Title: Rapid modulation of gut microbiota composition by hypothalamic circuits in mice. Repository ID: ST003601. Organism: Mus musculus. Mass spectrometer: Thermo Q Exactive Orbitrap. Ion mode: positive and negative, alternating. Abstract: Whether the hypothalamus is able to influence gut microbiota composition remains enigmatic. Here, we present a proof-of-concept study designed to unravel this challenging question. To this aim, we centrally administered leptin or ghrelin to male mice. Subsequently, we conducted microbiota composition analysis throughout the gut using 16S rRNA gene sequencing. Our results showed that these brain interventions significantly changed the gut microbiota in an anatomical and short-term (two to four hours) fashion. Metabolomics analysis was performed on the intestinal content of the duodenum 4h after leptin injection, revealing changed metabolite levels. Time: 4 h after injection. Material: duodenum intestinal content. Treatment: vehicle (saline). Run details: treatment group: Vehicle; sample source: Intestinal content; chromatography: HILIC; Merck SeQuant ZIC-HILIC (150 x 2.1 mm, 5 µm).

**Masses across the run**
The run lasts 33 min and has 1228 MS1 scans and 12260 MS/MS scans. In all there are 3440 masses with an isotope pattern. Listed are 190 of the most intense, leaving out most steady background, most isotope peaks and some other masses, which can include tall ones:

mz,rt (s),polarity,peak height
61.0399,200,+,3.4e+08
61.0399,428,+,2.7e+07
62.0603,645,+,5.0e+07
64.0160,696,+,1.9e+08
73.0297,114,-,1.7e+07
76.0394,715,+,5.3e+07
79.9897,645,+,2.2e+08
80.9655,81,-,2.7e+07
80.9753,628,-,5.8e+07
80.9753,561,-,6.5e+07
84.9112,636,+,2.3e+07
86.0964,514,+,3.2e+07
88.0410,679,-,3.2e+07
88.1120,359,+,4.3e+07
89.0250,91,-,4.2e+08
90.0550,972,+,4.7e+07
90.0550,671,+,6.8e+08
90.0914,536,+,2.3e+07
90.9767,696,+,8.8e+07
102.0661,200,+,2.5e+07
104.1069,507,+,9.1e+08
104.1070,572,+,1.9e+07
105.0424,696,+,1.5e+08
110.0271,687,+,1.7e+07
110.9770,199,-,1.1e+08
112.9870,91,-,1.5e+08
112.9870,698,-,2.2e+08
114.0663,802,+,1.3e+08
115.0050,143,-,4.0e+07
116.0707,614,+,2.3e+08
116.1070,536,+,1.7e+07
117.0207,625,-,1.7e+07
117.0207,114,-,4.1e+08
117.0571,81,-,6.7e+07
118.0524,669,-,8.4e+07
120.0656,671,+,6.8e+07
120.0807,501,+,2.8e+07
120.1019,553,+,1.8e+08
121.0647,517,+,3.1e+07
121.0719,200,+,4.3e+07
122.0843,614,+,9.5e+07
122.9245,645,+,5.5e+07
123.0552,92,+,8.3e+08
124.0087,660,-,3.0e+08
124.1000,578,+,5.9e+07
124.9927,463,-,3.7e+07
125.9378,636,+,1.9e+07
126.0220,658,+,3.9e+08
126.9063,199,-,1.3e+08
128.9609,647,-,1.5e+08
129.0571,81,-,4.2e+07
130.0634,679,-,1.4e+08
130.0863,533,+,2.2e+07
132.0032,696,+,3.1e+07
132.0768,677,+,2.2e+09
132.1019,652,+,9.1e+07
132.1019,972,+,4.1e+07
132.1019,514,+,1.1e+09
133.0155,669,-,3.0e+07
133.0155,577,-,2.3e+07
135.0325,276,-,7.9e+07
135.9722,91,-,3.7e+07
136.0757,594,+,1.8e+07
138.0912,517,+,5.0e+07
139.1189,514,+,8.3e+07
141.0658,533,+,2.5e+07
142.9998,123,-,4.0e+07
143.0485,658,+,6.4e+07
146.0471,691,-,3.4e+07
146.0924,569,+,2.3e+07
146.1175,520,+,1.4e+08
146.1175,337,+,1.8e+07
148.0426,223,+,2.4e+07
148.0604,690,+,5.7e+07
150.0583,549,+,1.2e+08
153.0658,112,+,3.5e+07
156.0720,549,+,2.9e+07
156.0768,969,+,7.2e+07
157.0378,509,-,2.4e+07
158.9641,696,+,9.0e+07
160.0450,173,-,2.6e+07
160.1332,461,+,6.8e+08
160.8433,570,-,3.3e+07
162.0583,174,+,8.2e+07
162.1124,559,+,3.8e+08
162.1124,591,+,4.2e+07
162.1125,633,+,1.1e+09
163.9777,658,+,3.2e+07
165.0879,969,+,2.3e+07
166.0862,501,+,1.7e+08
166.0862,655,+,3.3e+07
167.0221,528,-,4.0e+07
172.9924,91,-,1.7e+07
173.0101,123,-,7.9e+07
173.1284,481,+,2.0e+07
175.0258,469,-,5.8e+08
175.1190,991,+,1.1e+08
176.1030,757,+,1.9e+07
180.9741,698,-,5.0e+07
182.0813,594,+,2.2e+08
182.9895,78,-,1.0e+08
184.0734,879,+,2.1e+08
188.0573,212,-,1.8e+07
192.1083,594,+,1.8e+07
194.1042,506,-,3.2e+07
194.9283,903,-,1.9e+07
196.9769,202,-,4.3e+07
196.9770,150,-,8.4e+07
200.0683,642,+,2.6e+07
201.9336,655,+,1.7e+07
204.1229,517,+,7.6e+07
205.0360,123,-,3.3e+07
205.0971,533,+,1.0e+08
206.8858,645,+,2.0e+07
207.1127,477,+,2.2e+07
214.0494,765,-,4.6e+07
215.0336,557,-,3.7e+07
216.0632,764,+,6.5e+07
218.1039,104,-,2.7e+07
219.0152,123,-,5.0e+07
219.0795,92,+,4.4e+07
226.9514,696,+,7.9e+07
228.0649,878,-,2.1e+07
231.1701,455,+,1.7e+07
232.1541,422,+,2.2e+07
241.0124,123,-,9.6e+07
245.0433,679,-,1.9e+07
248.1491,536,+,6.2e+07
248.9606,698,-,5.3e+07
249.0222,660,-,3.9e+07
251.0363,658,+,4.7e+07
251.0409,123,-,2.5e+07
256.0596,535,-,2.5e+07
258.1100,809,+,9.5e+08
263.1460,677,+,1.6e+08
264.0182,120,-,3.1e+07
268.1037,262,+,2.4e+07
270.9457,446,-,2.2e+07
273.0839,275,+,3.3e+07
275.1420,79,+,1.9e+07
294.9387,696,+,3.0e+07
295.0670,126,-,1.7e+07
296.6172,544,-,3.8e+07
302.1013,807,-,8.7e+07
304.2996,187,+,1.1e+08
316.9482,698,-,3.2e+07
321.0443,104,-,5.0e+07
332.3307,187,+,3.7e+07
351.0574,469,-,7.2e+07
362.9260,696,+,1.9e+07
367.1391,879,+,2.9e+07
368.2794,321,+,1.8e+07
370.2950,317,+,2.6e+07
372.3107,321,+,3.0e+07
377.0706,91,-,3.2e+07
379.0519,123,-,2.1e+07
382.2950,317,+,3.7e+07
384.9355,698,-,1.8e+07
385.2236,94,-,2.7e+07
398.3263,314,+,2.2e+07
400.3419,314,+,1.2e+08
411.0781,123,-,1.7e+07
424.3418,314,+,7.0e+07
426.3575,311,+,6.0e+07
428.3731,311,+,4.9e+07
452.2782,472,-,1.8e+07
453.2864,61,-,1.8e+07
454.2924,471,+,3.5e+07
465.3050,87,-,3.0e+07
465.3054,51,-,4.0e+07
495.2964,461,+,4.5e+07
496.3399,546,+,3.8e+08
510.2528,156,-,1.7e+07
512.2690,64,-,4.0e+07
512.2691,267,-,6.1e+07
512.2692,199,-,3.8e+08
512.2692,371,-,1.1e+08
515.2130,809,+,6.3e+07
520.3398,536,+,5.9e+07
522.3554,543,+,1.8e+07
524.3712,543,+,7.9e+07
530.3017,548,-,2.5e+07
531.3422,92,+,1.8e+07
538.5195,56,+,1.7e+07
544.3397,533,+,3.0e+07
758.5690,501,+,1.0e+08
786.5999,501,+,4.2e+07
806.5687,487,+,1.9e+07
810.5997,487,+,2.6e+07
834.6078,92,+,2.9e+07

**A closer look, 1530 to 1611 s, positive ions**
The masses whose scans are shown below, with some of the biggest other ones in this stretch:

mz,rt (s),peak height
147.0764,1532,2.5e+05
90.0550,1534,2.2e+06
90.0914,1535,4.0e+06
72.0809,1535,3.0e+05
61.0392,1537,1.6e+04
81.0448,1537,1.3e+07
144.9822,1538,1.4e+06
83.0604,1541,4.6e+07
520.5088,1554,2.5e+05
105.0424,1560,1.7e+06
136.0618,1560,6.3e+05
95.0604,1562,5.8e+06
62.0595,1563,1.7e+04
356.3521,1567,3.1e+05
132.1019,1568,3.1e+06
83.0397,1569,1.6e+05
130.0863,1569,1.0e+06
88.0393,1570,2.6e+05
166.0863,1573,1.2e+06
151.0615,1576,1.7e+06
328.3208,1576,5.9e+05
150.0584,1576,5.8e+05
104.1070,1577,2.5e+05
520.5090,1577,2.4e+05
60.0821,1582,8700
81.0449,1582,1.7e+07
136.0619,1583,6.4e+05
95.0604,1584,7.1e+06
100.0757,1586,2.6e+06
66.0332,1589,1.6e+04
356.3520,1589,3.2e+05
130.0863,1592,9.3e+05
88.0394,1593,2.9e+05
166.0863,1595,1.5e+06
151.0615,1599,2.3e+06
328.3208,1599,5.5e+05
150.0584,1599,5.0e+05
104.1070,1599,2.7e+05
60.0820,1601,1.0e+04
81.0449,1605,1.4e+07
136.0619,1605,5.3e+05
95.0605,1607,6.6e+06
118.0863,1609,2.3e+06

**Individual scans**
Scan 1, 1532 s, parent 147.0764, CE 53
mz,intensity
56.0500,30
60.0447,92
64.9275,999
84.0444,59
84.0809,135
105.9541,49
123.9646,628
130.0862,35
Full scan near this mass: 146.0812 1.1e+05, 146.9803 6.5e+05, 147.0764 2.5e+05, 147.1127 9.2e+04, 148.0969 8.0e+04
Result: Composition C5H11N2O3+; not identified further. Much of the strong signal is not assigned to this ion. The spectrum may be mixed.

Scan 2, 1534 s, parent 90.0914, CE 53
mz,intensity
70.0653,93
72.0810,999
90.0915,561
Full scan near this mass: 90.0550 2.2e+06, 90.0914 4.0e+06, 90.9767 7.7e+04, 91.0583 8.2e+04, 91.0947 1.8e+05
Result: Likely Dimethylethanolamine, CN(C)CCO (C4H11NO, [M+H]+). Likely class: Organonitrogen compounds.
Candidates for C4H11NO [M+H]+, with the chance of each: Dimethylethanolamine, CN(C)CCO (0.77); not listed (0.23)
Assigned peaks: 72.0810 = C4H10N+ (loss of H2O); 90.0915 = C4H12NO+ (precursor)

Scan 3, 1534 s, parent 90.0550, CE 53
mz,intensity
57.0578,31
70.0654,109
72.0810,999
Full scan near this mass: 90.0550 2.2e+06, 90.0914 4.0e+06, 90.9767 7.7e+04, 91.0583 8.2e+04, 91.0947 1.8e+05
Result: Composition C3H8NO2+; not identified further. Much of the strong signal is not assigned to this ion. The spectrum may be mixed.

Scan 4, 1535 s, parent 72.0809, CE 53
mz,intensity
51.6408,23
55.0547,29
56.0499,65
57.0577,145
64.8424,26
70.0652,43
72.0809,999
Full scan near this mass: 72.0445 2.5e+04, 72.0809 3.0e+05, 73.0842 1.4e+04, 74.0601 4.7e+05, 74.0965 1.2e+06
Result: Composition C4H10N+; not identified further.
Assigned peaks: 55.0547 = C4H7+ (loss of NH3); 56.0499 = C3H6N+ (loss of CH4); 72.0809 = C4H10N+ (precursor)

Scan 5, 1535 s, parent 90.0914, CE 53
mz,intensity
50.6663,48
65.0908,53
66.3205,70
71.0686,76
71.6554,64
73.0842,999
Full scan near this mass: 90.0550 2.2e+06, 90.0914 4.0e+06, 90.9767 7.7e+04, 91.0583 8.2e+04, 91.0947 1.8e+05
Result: Tentative composition C4H12NO+. A better scan would help confirm this. Much of the strong signal is not assigned to this ion.

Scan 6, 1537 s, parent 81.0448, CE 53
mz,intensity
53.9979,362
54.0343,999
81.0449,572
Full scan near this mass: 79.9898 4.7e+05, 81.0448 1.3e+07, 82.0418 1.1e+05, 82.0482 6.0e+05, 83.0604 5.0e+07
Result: Ion C4H5N2+, likely [M+H]+ of C4H4N2; structure open.
Candidates for C4H4N2 [M+H]+, with the chance of each: Pyrimidine, c1cncnc1 (0.29); Pyridazine, c1ccnnc1 (0.07); Pyrazine, c1cnccn1 (0.07); not listed (0.57)
Assigned peaks: 54.0343 = C3H4N+ (loss of HCN); 81.0449 = C4H5N2+ (precursor)

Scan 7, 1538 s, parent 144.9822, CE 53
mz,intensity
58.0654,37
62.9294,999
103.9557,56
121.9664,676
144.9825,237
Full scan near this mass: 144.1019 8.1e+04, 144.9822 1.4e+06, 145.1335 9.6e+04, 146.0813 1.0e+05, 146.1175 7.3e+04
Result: Likely inorganic or metal-containing ion.

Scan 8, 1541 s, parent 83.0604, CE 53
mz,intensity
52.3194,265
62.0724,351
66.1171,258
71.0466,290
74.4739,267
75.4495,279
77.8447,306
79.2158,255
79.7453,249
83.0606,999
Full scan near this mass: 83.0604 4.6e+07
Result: Composition C4H7N2+; not identified further. A better scan would help confirm this. Much of the strong signal is not assigned to this ion.

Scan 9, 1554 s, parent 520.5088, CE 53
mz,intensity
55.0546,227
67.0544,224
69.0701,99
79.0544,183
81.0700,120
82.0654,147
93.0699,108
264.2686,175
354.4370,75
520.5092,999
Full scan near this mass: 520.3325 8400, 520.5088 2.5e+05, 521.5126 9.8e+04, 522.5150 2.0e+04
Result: Fragments are those of a ceramide. Mass fits Cer 18:1;O2/16:0, C34H67NO3, as [M+H-H2O]+. Double-bond positions are not determined.
Assigned peaks: 55.0546 = C4H7+; 67.0544 = C5H7+; 69.0701 = C5H9+; 79.0544 = C6H7+; 81.0700 = C6H9+; 82.0654 = C5H8N+; 93.0699 = C7H9+; 264.2686 = C18H34N+; 520.5092 = C34H66NO2+ (precursor)

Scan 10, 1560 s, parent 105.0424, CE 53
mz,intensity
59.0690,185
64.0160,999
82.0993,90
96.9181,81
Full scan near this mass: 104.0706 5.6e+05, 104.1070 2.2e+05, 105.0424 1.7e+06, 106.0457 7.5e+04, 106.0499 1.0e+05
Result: Composition C4H6N2Na+; not identified further. Another ion of the same compound would help confirm this.
Assigned peaks: 64.0160 = C2H3NNa+ (loss of C2H3N)

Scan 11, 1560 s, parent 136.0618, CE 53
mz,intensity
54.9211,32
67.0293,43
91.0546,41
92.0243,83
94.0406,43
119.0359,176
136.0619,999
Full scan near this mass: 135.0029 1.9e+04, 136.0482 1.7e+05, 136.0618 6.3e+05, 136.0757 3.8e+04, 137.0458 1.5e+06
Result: Composition C5H6N5+; not identified further.
Assigned peaks: 67.0293 = C3H3N2+ (loss of C2H3N3); 92.0243 = C4H2N3+ (loss of CH4N2); 94.0406 = C4H4N3+ (loss of CH2N2); 119.0359 = C5H3N4+ (loss of NH3); 136.0619 = C5H6N5+ (precursor)

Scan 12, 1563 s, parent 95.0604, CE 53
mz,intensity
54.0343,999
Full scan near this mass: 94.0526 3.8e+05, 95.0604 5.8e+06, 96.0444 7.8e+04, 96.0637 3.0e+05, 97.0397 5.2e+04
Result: Composition C5H7N2+; not identified further.
Assigned peaks: 54.0343 = C3H4N+ (loss of C2H3N)

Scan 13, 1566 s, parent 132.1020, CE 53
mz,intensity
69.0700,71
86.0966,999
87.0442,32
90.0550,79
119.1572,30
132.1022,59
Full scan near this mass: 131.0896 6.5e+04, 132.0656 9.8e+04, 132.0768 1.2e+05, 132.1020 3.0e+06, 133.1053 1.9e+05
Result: Ion C6H14NO2+, likely [M+H]+ of C6H13NO2; structure open. Likely class: Carboxylic acids and derivatives.
Candidates for C6H13NO2 [M+H]+, with the chance of each: 2-(propylamino)propanoic acid, CCCNC(C)C(=O)O (0.10); Leucine, CC(C)CC(N)C(=O)O (0.09); not listed (0.81)
Assigned peaks: 69.0700 = C5H9+ (loss of CH5NO2); 86.0966 = C5H12N+ (loss of CH2O2); 90.0550 = C3H8NO2+ (loss of C3H6); 132.1022 = C6H14NO2+ (precursor)

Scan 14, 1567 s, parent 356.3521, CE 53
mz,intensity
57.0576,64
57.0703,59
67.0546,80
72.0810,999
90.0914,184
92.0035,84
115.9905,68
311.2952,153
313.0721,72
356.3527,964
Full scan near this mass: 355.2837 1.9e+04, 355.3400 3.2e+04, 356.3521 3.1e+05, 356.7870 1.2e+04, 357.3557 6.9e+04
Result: Ion C22H46NO2+, likely [M+H]+ of C22H45NO2; structure open.
Candidates for C22H45NO2 [M+H]+, with the chance of each: 2-(dimethylamino)ethyl octadecanoate, CCCCCCCCCCCCCCCCCC(=O)OCCN(C)C (0.28); 1-(dimethylamino)ethyl octadecanoate, CCCCCCCCCCCCCCCCCC(=O)OC(C)N(C)C (0.04); not listed (0.68)
Assigned peaks: 57.0703 = C4H9+; 67.0546 = C5H7+; 72.0810 = C4H10N+; 90.0914 = C4H12NO+; 311.2952 = C20H39O2+ (loss of C2H7N); 356.3527 = C22H46NO2+ (precursor)

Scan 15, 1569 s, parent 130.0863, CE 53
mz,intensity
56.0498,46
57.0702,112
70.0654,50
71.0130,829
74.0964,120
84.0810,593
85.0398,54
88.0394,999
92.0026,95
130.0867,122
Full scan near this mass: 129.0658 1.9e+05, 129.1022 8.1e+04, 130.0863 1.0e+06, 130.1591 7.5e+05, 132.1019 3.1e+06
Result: Ion C6H12NO2+, likely [M+H]+ of C6H11NO2; structure open.
Candidates for C6H11NO2 [M+H]+, with the chance of each: CC(C)NC(=O)C=CO (in silico) (0.09); 3-propoxyprop-2-enamide, CCCOC=CC(N)=O (0.03); 3-hydroxy-N-propylprop-2-enamide, CCCNC(=O)C=CO (0.03); not listed (0.85)
Assigned peaks: 56.0498 = C3H6N+ (loss of C3H6O2); 57.0702 = C4H9+ (loss of C2H3NO2); 70.0654 = C4H8N+ (loss of C2H4O2); 71.0130 = C3H3O2+ (loss of C3H9N); 74.0964 = C4H12N+ (loss of C2O2); 84.0810 = C5H10N+ (loss of CH2O2); 88.0394 = C3H6NO2+ (loss of C3H6); 130.0867 = C6H12NO2+ (precursor)

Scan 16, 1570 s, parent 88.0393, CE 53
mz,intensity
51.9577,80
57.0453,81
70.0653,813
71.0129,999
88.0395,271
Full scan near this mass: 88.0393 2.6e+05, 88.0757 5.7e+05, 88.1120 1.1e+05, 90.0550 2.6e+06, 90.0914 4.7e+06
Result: Composition C3H6NO2+; not identified further.
Assigned peaks: 71.0129 = C3H3O2+ (loss of NH3); 88.0395 = C3H6NO2+ (precursor)

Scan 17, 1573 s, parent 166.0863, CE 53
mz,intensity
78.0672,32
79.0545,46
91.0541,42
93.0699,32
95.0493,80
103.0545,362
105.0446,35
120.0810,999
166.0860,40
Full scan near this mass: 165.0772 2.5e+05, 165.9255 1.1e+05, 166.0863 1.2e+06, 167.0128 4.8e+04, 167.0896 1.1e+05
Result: C9H11NO2, seen as [M+H]+. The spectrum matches Phenylalanine, NC(Cc1ccccc1)C(=O)O (MSI level 2).
Assigned peaks: 79.0545 = C6H7+ (loss of C3H5NO2); 91.0541 = C7H7+ benzyl/tropylium; 93.0699 = C7H9+ (loss of C2H3NO2); 95.0493 = C6H7O+ (loss of C3H5NO); 103.0545 = C8H7+ (loss of CH5NO2); 120.0810 = C8H10N+ phenylalanine immonium; 166.0860 = C9H12NO2+ (precursor)

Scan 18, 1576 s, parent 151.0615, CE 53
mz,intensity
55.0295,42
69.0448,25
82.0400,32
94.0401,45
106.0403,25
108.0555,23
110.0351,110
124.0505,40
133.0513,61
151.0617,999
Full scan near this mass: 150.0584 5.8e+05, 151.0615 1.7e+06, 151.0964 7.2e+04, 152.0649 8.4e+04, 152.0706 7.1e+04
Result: Composition C6H7N4O+; not identified further. Likely class: Imidazopyrimidines.
Assigned peaks: 55.0295 = C2H3N2+ (loss of C4H4N2O); 69.0448 = C3H5N2+ (loss of C3H2N2O); 82.0400 = C3H4N3+ (loss of C3H3NO); 94.0401 = C4H4N3+ (loss of C2H3NO); 106.0403 = C5H4N3+ (loss of CH3NO); 108.0555 = C5H6N3+ (loss of HNCO); 110.0351 = C4H4N3O+ (loss of C2H3N); 124.0505 = C5H6N3O+ (loss of HCN); 133.0513 = C6H5N4+ (loss of H2O); 151.0617 = C6H7N4O+ (precursor)

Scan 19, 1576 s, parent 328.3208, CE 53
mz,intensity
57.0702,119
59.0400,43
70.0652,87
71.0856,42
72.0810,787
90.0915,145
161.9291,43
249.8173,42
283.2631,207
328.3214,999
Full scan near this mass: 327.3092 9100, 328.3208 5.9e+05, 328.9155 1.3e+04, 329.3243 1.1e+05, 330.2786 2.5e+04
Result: Ion C20H42NO2+, likely [M+H]+ of C20H41NO2; structure open.
Candidates for C20H41NO2 [M+H]+, with the chance of each: 2-(dimethylamino)ethyl hexadecanoate, CCCCCCCCCCCCCCCC(=O)OCCN(C)C (0.16); 1-(dimethylamino)ethyl hexadecanoate, CCCCCCCCCCCCCCCC(=O)OC(C)N(C)C (0.09); not listed (0.75)
Assigned peaks: 57.0702 = C4H9+; 70.0652 = C4H8N+; 71.0856 = C5H11+; 72.0810 = C4H10N+; 90.0915 = C4H12NO+; 283.2631 = C18H35O2+ (loss of C2H7N); 328.3214 = C20H42NO2+ (precursor)

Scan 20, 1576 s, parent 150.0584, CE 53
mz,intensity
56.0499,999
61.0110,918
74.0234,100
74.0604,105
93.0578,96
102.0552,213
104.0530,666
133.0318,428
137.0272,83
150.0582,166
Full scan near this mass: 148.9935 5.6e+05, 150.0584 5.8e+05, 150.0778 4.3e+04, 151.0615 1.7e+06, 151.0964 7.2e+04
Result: Neutral formula C5H11NO2S ([M+H]+); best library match Methionine, SMILES CSCCC(N)C(=O)O.
Assigned peaks: 56.0499 = C3H6N+ (loss of C2H6O2S); 61.0110 = C2H5S+ (loss of C3H7NO2); 74.0234 = C2H4NO2+ (loss of C3H8S); 74.0604 = C3H8NO+ (loss of C2H4OS); 102.0552 = C4H8NO2+ (loss of CH4S); 104.0530 = C4H10NS+ (loss of CH2O2); 133.0318 = C5H9O2S+ (loss of NH3); 150.0582 = C5H12NO2S+ (precursor)

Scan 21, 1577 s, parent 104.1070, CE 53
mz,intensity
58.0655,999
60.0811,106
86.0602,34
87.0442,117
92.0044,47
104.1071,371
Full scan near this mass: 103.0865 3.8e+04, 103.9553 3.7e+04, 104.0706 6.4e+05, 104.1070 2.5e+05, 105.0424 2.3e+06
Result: Composition C5H14NO+; not identified further. Likely class: Organonitrogen compounds.
Assigned peaks: 58.0655 = C3H8N+ (loss of C2H6O); 60.0811 = C3H10N+ (loss of C2H4O); 104.1071 = C5H14NO+ (precursor)

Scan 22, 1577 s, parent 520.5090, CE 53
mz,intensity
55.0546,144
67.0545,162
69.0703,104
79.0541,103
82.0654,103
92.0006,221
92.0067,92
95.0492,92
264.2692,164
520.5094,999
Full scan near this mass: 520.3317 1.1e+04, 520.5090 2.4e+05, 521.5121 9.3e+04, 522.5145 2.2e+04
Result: [M+H-H2O]+ of Cer 18:1;O2/16:0, C34H67NO3 (rule-based lipid annotation).
Assigned peaks: 55.0546 = C4H7+; 67.0545 = C5H7+; 69.0703 = C5H9+; 79.0541 = C6H7+; 82.0654 = C5H8N+; 95.0492 = C6H7O+; 264.2692 = C18H34N+; 520.5094 = C34H66NO2+ (precursor)

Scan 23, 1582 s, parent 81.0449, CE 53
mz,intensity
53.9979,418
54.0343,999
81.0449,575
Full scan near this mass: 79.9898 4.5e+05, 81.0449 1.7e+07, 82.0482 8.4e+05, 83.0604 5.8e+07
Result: Ion C4H5N2+, likely [M+H]+ of C4H4N2; structure open.
Assigned peaks: 54.0343 = C3H4N+ (loss of HCN); 81.0449 = C4H5N2+ (precursor)

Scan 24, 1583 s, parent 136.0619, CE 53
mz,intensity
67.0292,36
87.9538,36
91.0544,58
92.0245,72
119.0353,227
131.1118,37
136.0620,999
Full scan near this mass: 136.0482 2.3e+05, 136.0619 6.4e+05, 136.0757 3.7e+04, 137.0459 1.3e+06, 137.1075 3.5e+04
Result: Composition C5H6N5+; not identified further.
Assigned peaks: 67.0292 = C3H3N2+ (loss of C2H3N3); 92.0245 = C4H2N3+ (loss of CH4N2); 119.0353 = C5H3N4+ (loss of NH3); 136.0620 = C5H6N5+ (precursor)

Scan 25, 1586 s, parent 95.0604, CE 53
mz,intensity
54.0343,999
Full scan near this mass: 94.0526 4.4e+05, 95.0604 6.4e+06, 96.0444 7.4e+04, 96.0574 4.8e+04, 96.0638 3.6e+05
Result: Composition C5H7N2+; not identified further.
Assigned peaks: 54.0343 = C3H4N+ (loss of C2H3N)

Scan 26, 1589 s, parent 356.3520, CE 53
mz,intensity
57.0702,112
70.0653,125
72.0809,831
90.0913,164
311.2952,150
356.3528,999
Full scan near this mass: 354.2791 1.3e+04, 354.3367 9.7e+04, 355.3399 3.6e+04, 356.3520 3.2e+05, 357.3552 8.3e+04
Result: Ion C22H46NO2+, likely [M+H]+ of C22H45NO2; structure open. Likely class: Fatty Acyls.
Candidates for C22H45NO2 [M+H]+, with the chance of each: 2-(dimethylamino)ethyl octadecanoate, CCCCCCCCCCCCCCCCCC(=O)OCCN(C)C (0.28); 1-(dimethylamino)ethyl octadecanoate, CCCCCCCCCCCCCCCCCC(=O)OC(C)N(C)C (0.04); not listed (0.68)
Assigned peaks: 57.0702 = C4H9+; 70.0653 = C4H8N+; 72.0809 = C4H10N+; 90.0913 = C4H12NO+; 311.2952 = C20H39O2+ (loss of C2H7N); 356.3528 = C22H46NO2+ (precursor)

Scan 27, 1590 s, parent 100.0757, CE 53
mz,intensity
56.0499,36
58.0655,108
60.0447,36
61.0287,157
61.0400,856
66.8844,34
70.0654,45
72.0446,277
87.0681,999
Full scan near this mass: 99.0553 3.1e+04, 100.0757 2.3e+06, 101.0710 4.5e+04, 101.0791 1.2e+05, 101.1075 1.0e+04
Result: Composition C5H10NO+; not identified further.
Assigned peaks: 58.0655 = C3H8N+ (loss of C2H2O); 70.0654 = C4H8N+ (loss of CH2O); 72.0446 = C3H6NO+ (loss of C2H4)

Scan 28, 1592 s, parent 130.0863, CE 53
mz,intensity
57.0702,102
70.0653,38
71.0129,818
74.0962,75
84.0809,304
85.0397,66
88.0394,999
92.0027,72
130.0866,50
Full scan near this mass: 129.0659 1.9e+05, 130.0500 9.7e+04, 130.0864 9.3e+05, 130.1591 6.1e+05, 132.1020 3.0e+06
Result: Ion C6H12NO2+, likely [M+H]+ of C6H11NO2; structure open.
Candidates for C6H11NO2 [M+H]+, with the chance of each: CC(C)NC(=O)C=CO (in silico) (0.09); 3-propoxyprop-2-enamide, CCCOC=CC(N)=O (0.03); 3-hydroxy-N-propylprop-2-enamide, CCCNC(=O)C=CO (0.03); not listed (0.85)
Assigned peaks: 57.0702 = C4H9+ (loss of C2H3NO2); 71.0129 = C3H3O2+ (loss of C3H9N); 74.0962 = C4H12N+ (loss of C2O2); 84.0809 = C5H10N+ (loss of CH2O2); 88.0394 = C3H6NO2+ (loss of C3H6); 130.0866 = C6H12NO2+ (precursor)

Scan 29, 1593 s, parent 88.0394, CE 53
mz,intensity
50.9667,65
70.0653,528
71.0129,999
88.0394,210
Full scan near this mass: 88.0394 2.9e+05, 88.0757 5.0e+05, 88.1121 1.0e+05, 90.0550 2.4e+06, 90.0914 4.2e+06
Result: Composition C3H6NO2+; not identified further.
Assigned peaks: 71.0129 = C3H3O2+ (loss of NH3); 88.0394 = C3H6NO2+ (precursor)

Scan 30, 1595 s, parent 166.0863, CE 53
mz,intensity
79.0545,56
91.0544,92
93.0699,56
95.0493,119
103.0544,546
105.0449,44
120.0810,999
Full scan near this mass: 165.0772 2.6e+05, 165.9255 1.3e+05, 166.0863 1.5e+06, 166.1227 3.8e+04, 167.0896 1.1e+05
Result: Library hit: Phenylalanine; C9H11NO2; [M+H]+; NC(Cc1ccccc1)C(=O)O. Belongs to Carboxylic acids and derivatives.
Assigned peaks: 79.0545 = C6H7+ (loss of C3H5NO2); 91.0544 = C7H7+ benzyl/tropylium; 93.0699 = C7H9+ (loss of C2H3NO2); 95.0493 = C6H7O+ (loss of C3H5NO); 103.0544 = C8H7+ (loss of CH5NO2); 120.0810 = C8H10N+ phenylalanine immonium

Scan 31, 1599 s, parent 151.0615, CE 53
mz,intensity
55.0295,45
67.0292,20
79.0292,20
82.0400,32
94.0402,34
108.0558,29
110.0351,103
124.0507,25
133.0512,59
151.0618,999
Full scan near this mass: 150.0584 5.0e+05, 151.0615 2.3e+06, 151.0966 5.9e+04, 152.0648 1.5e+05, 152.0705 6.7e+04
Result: Level 3: related to the [M+H]+ ion of Hypoxanthine, O=c1[nH]cnc2[nH]cnc12, with +CH2 (+14.0157 Da). Likely C6H6N4O, observed as [M+H]+. The scaffold is a hypothesis.
Assigned peaks: 55.0295 = C2H3N2+ (loss of C4H4N2O); 67.0292 = C3H3N2+ (loss of C3H4N2O); 79.0292 = C4H3N2+ (loss of C2H4N2O); 82.0400 = C3H4N3+ (loss of C3H3NO); 94.0402 = C4H4N3+ (loss of C2H3NO); 108.0558 = C5H6N3+ (loss of HNCO); 110.0351 = C4H4N3O+ (loss of C2H3N); 124.0507 = C5H6N3O+ (loss of HCN); 133.0512 = C6H5N4+ (loss of H2O); 151.0618 = C6H7N4O+ (precursor)

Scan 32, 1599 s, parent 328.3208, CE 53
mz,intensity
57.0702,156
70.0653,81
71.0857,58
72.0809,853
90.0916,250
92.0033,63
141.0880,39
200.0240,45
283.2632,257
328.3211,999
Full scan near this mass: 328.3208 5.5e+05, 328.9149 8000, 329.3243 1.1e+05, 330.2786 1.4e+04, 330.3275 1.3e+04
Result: Ion C20H42NO2+, likely [M+H]+ of C20H41NO2; structure open.
Candidates for C20H41NO2 [M+H]+, with the chance of each: 2-(dimethylamino)ethyl hexadecanoate, CCCCCCCCCCCCCCCC(=O)OCCN(C)C (0.16); 1-(dimethylamino)ethyl hexadecanoate, CCCCCCCCCCCCCCCC(=O)OC(C)N(C)C (0.09); not listed (0.75)
Assigned peaks: 57.0702 = C4H9+; 70.0653 = C4H8N+; 71.0857 = C5H11+; 72.0809 = C4H10N+; 90.0916 = C4H12NO+; 283.2632 = C18H35O2+ (loss of C2H7N); 328.3211 = C20H42NO2+ (precursor)

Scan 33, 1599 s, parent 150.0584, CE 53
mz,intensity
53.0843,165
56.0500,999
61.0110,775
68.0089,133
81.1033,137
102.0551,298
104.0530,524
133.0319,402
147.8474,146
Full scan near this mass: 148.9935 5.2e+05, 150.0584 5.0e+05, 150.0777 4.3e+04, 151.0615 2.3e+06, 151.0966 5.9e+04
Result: Methionine, C5H11NO2S, [M+H]+, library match (level 2). SMILES CSCCC(N)C(=O)O.
Assigned peaks: 56.0500 = C3H6N+ (loss of C2H6O2S); 61.0110 = C2H5S+ (loss of C3H7NO2); 102.0551 = C4H8NO2+ (loss of CH4S); 104.0530 = C4H10NS+ (loss of CH2O2); 133.0319 = C5H9O2S+ (loss of NH3)

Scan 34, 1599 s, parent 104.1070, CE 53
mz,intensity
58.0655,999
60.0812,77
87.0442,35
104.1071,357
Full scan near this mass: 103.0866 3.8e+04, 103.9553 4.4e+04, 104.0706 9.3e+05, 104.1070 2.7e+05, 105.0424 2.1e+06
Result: Composition C5H14NO+; not identified further.
Assigned peaks: 58.0655 = C3H8N+ (loss of C2H6O); 60.0812 = C3H10N+ (loss of C2H4O); 104.1071 = C5H14NO+ (precursor)

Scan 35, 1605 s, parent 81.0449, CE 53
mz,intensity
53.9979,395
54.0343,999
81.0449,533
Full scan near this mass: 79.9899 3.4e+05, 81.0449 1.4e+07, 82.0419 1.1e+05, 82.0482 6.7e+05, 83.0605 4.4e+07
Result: Ion C4H5N2+, likely [M+H]+ of C4H4N2; structure open.
Assigned peaks: 54.0343 = C3H4N+ (loss of HCN); 81.0449 = C4H5N2+ (precursor)

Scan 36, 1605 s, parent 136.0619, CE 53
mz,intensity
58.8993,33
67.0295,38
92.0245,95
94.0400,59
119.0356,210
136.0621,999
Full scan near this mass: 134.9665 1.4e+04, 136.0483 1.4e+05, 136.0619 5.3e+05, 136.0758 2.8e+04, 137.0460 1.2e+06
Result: C5H6N5+ fits the precursor's mass; [M+H]+ of C5H5N5. Structure not assigned.
Assigned peaks: 67.0295 = C3H3N2+ (loss of C2H3N3); 92.0245 = C4H2N3+ (loss of CH4N2); 94.0400 = C4H4N3+ (loss of CH2N2); 119.0356 = C5H3N4+ (loss of NH3); 136.0621 = C5H6N5+ (precursor)

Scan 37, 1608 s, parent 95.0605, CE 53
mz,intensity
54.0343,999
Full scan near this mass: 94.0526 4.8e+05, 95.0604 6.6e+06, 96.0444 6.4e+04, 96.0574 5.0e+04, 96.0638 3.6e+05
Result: Composition C5H7N2+; not identified further.
Assigned peaks: 54.0343 = C3H4N+ (loss of C2H3N)

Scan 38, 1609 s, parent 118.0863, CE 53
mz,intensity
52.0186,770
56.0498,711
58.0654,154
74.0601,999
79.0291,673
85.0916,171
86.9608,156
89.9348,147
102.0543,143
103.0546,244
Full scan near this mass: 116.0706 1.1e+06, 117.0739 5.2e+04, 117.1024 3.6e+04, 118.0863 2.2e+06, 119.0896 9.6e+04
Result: Composition C5H12NO2+; not identified further.
Assigned peaks: 52.0186 = C3H2N+; 56.0498 = C3H6N+ (loss of C2H6O2); 58.0654 = C3H8N+ (loss of C2H4O2); 74.0601 = C3H8NO+ (loss of C2H4O); 102.0543 = C4H8NO2+ (loss of CH4)

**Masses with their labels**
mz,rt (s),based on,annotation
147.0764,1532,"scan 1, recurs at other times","probably C5H11N2O3+ (the spectrum may be mixed) (perhaps background, or a peak's tail)"
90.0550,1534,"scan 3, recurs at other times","probably C3H8NO2+ (the spectrum may be mixed) (perhaps background, or a peak's tail)"
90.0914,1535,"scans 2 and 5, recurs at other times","likely Dimethylethanolamine, C4H11NO [M+H]+ (perhaps background, or a peak's tail)"
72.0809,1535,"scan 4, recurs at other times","C4H10N+ (perhaps background, or a peak's tail)"
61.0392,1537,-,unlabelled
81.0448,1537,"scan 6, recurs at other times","probably C4H4N2 [M+H]+ (perhaps background, or a peak's tail)"
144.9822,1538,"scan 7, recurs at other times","probably an inorganic or metal-containing ion (perhaps background, or a peak's tail)"
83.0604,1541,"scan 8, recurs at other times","probably C4H7N2+ (the spectrum may be mixed) (perhaps background, or a peak's tail)"
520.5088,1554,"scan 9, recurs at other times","Cer 18:1;O2/16:0, C34H67NO3 [M+H-H2O]+ (perhaps background, or a peak's tail)"
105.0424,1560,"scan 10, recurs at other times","probably C4H6N2Na+ (perhaps background, or a peak's tail)"
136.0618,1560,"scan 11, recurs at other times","C5H6N5+ (perhaps background, or a peak's tail)"
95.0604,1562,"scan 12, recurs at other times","C5H7N2+ (perhaps background, or a peak's tail)"
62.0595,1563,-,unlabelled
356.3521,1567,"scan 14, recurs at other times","probably C22H45NO2 [M+H]+ (perhaps background, or a peak's tail)"
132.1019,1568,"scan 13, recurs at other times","probably C6H13NO2 [M+H]+ (perhaps background, or a peak's tail)"
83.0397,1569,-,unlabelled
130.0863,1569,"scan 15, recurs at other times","probably C6H11NO2 [M+H]+ (perhaps background, or a peak's tail)"
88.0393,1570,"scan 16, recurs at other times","C3H6NO2+ (perhaps background, or a peak's tail)"
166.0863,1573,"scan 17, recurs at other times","putatively Phenylalanine, C9H11NO2 [M+H]+ (perhaps background, or a peak's tail)"
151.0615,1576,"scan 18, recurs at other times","C6H7N4O+ (perhaps background, or a peak's tail)"
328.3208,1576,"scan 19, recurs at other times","probably C20H41NO2 [M+H]+ (perhaps background, or a peak's tail)"
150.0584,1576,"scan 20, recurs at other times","putatively Methionine, C5H11NO2S [M+H]+ (perhaps background, or a peak's tail)"
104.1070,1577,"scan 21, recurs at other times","C5H14NO+ (perhaps background, or a peak's tail)"
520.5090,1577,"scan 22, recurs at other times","Cer 18:1;O2/16:0, C34H67NO3 [M+H-H2O]+ (perhaps background, or a peak's tail)"
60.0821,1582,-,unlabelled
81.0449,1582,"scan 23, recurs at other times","probably C4H4N2 [M+H]+ (perhaps background, or a peak's tail)"
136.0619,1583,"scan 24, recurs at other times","C5H6N5+ (perhaps background, or a peak's tail)"
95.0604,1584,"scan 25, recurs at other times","C5H7N2+ (perhaps background, or a peak's tail)"
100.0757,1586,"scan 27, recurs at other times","C5H10NO+ (perhaps background, or a peak's tail)"
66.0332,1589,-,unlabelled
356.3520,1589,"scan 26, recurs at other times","probably C22H45NO2 [M+H]+ (perhaps background, or a peak's tail)"
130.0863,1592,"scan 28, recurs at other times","probably C6H11NO2 [M+H]+ (perhaps background, or a peak's tail)"
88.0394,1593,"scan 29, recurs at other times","C3H6NO2+ (perhaps background, or a peak's tail)"
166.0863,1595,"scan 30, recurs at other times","putatively Phenylalanine, C9H11NO2 [M+H]+ (perhaps background, or a peak's tail)"
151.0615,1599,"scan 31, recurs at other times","probably C6H6N4O [M+H]+ (perhaps background, or a peak's tail)"
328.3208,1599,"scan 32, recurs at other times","probably C20H41NO2 [M+H]+ (perhaps background, or a peak's tail)"
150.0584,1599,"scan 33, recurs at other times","putatively Methionine, C5H11NO2S [M+H]+ (perhaps background, or a peak's tail)"
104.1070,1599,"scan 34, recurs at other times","C5H14NO+ (perhaps background, or a peak's tail)"
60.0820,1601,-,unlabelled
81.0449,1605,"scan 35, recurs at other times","probably C4H4N2 [M+H]+ (perhaps background, or a peak's tail)"
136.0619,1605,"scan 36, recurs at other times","probably C5H5N5 [M+H]+ (perhaps background, or a peak's tail)"
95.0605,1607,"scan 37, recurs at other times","C5H7N2+ (perhaps background, or a peak's tail)"
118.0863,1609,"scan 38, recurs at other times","C5H12NO2+ (perhaps background, or a peak's tail)"